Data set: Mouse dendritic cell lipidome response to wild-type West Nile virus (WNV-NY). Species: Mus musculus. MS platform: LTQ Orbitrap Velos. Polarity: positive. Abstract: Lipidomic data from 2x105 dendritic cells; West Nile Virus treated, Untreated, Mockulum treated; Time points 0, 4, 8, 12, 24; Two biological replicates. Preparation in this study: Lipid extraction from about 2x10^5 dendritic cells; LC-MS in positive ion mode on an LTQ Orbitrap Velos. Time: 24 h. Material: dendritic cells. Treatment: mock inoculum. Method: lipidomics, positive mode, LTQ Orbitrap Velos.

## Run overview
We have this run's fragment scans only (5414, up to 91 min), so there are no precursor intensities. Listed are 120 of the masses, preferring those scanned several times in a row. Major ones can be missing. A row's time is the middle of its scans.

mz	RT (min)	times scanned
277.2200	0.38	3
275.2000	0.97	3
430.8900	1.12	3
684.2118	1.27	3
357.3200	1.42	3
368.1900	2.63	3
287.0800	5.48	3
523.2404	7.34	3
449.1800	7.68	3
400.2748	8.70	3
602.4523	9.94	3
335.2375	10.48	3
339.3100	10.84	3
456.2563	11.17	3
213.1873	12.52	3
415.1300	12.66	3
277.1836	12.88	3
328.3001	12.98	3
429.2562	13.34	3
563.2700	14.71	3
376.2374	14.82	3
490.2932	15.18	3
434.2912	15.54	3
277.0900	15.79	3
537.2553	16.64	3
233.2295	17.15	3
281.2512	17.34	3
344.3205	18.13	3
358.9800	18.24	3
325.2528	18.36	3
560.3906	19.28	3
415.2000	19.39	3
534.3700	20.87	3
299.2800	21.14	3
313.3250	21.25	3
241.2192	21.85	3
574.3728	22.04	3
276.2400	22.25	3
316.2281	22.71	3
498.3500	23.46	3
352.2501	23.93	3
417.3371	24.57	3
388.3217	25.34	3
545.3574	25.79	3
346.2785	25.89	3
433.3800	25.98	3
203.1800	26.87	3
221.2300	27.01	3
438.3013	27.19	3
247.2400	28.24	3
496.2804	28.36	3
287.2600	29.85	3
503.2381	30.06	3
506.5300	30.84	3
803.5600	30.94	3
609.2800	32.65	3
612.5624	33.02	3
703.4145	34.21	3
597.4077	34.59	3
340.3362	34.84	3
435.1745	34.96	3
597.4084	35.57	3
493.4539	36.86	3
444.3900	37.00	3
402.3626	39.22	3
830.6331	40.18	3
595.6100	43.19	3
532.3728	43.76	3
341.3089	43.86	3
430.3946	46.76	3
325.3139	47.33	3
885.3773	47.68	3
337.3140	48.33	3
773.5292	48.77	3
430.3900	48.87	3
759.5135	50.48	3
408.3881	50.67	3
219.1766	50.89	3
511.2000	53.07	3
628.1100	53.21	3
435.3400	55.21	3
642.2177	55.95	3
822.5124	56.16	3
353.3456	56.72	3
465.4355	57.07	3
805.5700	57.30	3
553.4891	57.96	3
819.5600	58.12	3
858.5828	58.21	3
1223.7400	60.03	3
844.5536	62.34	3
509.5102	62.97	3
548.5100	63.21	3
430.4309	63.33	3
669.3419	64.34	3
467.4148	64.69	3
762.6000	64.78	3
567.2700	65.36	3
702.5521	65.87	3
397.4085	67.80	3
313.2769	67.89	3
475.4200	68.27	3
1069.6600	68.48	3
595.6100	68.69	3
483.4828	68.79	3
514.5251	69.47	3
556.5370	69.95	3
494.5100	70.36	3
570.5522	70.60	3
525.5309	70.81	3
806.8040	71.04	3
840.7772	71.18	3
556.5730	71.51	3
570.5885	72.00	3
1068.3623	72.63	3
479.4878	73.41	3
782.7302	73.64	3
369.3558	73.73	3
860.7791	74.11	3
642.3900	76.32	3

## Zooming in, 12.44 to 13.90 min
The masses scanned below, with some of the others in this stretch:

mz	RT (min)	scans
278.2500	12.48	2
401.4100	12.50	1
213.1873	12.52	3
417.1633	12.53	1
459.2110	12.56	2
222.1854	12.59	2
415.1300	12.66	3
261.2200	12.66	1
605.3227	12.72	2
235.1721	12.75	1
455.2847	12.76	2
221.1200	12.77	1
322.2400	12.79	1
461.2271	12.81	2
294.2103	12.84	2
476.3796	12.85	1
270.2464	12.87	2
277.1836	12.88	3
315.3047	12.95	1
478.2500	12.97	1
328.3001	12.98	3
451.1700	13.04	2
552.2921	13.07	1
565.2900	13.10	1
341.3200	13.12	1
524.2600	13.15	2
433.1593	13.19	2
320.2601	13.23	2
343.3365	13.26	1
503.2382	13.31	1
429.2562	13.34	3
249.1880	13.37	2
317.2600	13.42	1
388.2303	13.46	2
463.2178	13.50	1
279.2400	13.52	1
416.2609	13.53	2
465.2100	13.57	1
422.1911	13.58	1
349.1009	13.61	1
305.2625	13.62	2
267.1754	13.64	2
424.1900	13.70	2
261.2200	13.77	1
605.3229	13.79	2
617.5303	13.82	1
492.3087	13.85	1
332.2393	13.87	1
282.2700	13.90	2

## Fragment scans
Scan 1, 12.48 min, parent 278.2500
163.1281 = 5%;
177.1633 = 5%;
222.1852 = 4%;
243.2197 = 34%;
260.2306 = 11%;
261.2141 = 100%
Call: Composition C18H32NO+; not identified further. This scan alone may not settle the call. Some main peaks are unassigned, so the spectrum may be mixed.

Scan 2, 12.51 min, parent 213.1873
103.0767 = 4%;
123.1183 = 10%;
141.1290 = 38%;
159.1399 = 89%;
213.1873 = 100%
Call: Composition C13H25O2+; not identified further. Class: Fatty Acyls.
Assigned peaks: 103.0767: C5H11O2+; 123.1183: C9H15+ (loss of C4H10O2); 141.1290: C9H17O+ (loss of C4H8O); 159.1399: C9H19O2+ (loss of C4H6); 213.1873: C13H25O2+ precursor

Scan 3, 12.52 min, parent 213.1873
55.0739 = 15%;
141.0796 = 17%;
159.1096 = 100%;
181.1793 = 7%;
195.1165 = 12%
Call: Composition C13H25O2+; not identified further. This scan alone may not settle the call. Some main peaks are unassigned, so the spectrum may be mixed.

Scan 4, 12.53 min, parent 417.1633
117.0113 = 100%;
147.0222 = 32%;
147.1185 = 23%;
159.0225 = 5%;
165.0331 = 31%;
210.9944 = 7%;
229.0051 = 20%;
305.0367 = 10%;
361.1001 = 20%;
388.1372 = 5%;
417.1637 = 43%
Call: Tentatively CC(C)(C)c1ccc(OP2OCC3(COP(O)OC3)CO2)c(C(C)(C)C)c1 or a related isomer (C19H30O6P2, [M+H]+).
Assigned peaks: 147.0222: C5H8O3P+; 147.1185: C11H15+; 159.0225: C6H8O3P+; 210.9944: C5H9O5P2+; 229.0051: C5H11O6P2+; 305.0367: C11H15O6P2+; 361.1001: C15H23O6P2+ (loss of C4H8); 417.1637: C19H31O6P2+ precursor
Candidates for C19H30O6P2 [M+H]+, with the chance of each: CC(C)(C)c1ccc(OP2OCC3(COP(O)OC3)CO2)c(C(C)(C)C)c1 (0.34); CC(C)(C)c1cccc(C(C)(C)C)c1OP1OCC2(COP(O)OC2)CO1 (in silico) (0.03); not listed (0.63)

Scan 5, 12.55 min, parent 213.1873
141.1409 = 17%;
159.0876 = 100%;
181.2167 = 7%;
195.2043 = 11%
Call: Composition C13H25O2+; not identified further. This scan alone may not settle the call. Some main peaks are unassigned, so the spectrum may be mixed.

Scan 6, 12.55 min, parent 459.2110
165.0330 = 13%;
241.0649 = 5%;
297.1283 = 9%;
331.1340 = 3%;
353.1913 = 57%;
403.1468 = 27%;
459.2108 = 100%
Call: Formula candidates: C22H37O6P2+ 0.11.

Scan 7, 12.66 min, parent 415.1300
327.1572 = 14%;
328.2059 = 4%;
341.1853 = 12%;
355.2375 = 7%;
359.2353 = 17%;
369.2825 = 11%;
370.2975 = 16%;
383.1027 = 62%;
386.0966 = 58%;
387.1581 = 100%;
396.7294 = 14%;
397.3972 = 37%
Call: Composition C24H19N2O5+; not identified further. This scan alone may not settle the call. Some main peaks are unassigned, so the spectrum may be mixed.

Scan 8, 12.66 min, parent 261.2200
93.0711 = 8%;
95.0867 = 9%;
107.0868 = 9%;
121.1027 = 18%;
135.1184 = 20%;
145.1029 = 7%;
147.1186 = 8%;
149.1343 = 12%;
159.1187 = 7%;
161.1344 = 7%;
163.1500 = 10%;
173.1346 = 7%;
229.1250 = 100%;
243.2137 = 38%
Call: Small ions: 95.0867 C7H11+.

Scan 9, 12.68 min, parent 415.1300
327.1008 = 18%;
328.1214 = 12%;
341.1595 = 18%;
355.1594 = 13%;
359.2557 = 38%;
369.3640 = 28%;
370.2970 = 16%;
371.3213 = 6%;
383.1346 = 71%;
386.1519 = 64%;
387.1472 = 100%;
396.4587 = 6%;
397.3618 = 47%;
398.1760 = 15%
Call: Composition C24H19N2O5+; not identified further. This scan alone may not settle the call. Some main peaks are unassigned, so the spectrum may be mixed.

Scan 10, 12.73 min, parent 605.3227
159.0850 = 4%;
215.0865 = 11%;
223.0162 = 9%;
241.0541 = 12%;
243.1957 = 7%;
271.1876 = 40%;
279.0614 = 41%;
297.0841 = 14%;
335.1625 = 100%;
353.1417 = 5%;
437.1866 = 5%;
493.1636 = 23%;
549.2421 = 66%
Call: Composition C33H51O6P2+; not identified further. This scan alone may not settle the call.

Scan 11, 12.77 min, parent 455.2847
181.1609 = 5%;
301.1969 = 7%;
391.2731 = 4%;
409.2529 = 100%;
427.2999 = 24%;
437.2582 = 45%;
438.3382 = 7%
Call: Tentative composition C28H39O5+. This scan alone may not settle the call. Some main peaks are unassigned, so the spectrum may be mixed.

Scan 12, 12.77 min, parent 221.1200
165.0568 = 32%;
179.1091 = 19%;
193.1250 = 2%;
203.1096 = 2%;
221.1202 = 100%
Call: Likely formula C13H16O3 ([M+H]+, ion C13H17O3+).
Assigned peaks: 165.0568: C9H9O3+ (loss of C4H8); 179.1091: C11H15O2+ (loss of C2H2O); 193.1250: C12H17O2+ (loss of CO); 203.1096: C13H15O2+ (loss of H2O); 221.1202: C13H17O3+ precursor

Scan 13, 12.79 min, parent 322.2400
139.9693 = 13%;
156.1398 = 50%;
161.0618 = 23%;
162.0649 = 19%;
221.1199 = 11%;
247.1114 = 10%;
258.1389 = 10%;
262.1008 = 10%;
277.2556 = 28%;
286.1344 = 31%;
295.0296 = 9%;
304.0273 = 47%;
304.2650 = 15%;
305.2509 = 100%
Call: Tentative composition C19H32NO3+. This scan alone may not settle the call.

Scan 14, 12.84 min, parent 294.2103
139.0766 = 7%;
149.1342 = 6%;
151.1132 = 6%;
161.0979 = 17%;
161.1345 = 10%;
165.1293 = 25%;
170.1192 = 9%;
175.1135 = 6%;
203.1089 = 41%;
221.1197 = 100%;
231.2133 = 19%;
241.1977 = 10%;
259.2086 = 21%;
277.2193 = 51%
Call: Tentative composition C17H28NO3+. This scan alone may not settle the call.
Assigned peaks: 139.0766: C8H11O2+; 149.1342: C11H17+; 151.1132: C10H15O+; 161.0979: C11H13O+; 161.1345: C12H17+; 165.1293: C11H17O+; 170.1192: C9H16NO2+; 175.1135: C12H15O+; 221.1197: C13H17O3+ (loss of C4H11N)

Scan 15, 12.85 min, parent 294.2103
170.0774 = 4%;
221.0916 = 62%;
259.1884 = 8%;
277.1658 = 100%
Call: Tentative composition C17H28NO3+. This scan alone may not settle the call.

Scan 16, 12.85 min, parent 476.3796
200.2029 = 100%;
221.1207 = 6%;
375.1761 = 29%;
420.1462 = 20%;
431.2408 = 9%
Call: Formula candidates: C26H54NO4S+ 0.16; C29H50NO4+ 0.09.

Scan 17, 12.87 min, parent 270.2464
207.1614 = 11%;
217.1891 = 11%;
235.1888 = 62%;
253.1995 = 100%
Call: Composition C16H32NO2+; not identified further. This scan alone may not settle the call. Some main peaks are unassigned, so the spectrum may be mixed.

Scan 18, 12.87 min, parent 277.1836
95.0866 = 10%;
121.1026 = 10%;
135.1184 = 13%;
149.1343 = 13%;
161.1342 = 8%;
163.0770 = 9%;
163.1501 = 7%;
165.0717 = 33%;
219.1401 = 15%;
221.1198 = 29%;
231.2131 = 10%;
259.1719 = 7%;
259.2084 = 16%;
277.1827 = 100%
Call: Small ions: 163.1501 C12H19+, 149.1343 C11H17+.

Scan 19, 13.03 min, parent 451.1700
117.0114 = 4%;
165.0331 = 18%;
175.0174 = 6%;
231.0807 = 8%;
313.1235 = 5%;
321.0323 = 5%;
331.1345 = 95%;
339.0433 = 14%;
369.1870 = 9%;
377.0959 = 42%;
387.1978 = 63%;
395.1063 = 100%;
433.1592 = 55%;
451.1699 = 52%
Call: Precursor loses H2O to 433.1592. Formula candidates: C19H33O8P2+ 0.16.

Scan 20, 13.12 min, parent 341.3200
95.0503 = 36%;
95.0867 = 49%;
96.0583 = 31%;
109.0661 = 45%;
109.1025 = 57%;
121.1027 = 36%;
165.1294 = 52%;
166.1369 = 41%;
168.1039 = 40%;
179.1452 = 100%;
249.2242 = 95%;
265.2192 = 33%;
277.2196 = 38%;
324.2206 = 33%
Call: Small ions: 121.1027 C9H13+, 109.1025 C8H13+, 109.0661 C7H9O+, 95.0867 C7H11+, 95.0503 C6H7O+. Formula candidates: C20H41N2O2+ 0.11.

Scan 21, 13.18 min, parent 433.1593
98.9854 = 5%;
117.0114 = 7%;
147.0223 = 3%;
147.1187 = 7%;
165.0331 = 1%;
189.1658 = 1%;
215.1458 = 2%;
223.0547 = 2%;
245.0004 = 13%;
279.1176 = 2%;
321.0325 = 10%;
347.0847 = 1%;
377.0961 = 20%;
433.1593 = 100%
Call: Precursor loses C4H8 to 377.0961. Small ions: 147.1187 C11H15+.

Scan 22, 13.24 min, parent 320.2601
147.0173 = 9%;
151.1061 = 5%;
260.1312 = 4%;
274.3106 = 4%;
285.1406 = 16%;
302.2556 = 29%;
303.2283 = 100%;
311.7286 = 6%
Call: Tentative composition C20H34NO2+. This scan alone may not settle the call.

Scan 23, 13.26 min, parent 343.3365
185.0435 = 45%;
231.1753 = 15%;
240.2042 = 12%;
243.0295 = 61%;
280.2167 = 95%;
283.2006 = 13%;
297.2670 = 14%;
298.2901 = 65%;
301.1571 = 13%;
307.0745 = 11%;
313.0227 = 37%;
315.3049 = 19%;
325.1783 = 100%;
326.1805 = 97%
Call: Precursor loses C2H4 to 315.3049.

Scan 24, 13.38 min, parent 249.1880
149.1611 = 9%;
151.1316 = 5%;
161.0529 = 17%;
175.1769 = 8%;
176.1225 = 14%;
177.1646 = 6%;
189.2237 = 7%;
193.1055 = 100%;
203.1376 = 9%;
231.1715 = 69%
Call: Composition C16H25O2+; not identified further. This scan alone may not settle the call. Some main peaks are unassigned, so the spectrum may be mixed.

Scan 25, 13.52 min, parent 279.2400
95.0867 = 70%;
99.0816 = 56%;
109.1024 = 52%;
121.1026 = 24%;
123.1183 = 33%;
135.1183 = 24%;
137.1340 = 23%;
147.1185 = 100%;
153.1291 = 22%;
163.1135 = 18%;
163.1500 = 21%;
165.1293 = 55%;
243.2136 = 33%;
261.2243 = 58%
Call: Small ions: 99.0816 C6H11O+.

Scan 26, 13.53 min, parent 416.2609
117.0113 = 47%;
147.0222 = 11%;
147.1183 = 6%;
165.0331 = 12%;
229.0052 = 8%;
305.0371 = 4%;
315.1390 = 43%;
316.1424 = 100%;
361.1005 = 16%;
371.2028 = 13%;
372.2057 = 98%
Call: Precursor loses C2H7N to 371.2028. Small ions: 147.1183 C11H15+.

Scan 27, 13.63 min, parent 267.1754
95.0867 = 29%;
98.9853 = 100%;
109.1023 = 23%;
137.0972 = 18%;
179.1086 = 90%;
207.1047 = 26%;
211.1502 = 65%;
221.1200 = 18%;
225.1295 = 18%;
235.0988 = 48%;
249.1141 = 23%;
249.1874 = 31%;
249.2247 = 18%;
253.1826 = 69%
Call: Precursor loses C3H6 to 225.1295. Small ions: 109.1023 C8H13+, 95.0867 C7H11+.

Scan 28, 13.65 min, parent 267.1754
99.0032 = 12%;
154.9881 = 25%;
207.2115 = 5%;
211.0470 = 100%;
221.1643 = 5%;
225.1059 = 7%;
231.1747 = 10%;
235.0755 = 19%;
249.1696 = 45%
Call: Tentative composition C12H28O4P+. This scan alone may not settle the call. Some main peaks are unassigned, so the spectrum may be mixed.

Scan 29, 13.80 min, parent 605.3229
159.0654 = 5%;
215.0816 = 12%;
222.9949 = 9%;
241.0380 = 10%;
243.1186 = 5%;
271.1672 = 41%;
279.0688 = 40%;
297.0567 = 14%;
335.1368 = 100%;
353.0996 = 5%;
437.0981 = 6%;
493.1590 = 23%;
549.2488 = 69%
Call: Composition C33H51O6P2+; not identified further. This scan alone may not settle the call.

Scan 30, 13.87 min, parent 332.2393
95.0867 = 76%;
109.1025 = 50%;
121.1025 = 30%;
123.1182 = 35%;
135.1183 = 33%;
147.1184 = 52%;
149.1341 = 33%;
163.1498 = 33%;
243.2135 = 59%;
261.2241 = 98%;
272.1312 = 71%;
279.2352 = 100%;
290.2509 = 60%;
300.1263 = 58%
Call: Small ions: 149.1341 C11H17+, 147.1184 C11H15+, 135.1183 C10H15+, 123.1182 C9H15+, 121.1025 C9H13+, 109.1025 C8H13+, 95.0867 C7H11+.

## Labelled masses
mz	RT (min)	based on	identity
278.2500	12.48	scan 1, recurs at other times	probably C18H32NO+ (the spectrum may be mixed) (perhaps background, or a peak's tail)
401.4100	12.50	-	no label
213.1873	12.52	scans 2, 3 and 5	C13H25O2+
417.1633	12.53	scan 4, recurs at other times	tentatively CC(C)(C)c1ccc(OP2OCC3(COP(O)OC3)CO2)c(C(C)(C)C)c1 or an isomer, C19H30O6P2 [M+H]+, usually a lab contaminant (perhaps background, or a peak's tail)
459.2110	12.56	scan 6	no label
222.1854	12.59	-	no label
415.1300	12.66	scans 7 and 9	probably C24H19N2O5+ (the spectrum may be mixed)
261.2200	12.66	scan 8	no label
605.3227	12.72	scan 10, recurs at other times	probably C33H51O6P2+ (perhaps background, or a peak's tail)
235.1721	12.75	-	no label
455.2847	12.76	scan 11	tentatively C28H39O5+ (the spectrum may be mixed)
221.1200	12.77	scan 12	probably C13H16O3 [M+H]+
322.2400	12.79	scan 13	tentatively C19H32NO3+
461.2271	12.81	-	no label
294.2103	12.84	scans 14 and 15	tentatively C17H28NO3+
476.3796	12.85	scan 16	no label
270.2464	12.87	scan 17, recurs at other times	probably C16H32NO2+ (the spectrum may be mixed) (perhaps background, or a peak's tail)
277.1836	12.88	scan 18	no label
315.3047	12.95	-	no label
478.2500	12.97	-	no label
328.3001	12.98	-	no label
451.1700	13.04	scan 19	no label
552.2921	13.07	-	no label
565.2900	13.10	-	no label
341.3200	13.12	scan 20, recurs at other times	no label (perhaps background, or a peak's tail)
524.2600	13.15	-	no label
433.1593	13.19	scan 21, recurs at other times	no label (perhaps background, or a peak's tail)
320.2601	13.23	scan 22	tentatively C20H34NO2+
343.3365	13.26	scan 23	no label
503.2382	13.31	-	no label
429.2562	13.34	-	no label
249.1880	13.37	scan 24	probably C16H25O2+ (the spectrum may be mixed)
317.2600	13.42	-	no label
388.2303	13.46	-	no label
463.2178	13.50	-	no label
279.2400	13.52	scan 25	no label
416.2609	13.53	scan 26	no label
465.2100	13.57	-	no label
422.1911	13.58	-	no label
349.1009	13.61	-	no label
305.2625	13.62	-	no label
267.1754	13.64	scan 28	tentatively C12H28O4P+ (the spectrum may be mixed)
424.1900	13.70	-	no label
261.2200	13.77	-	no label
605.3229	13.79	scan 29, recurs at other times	probably C33H51O6P2+ (perhaps background, or a peak's tail)
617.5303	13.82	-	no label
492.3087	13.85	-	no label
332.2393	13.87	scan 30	no label
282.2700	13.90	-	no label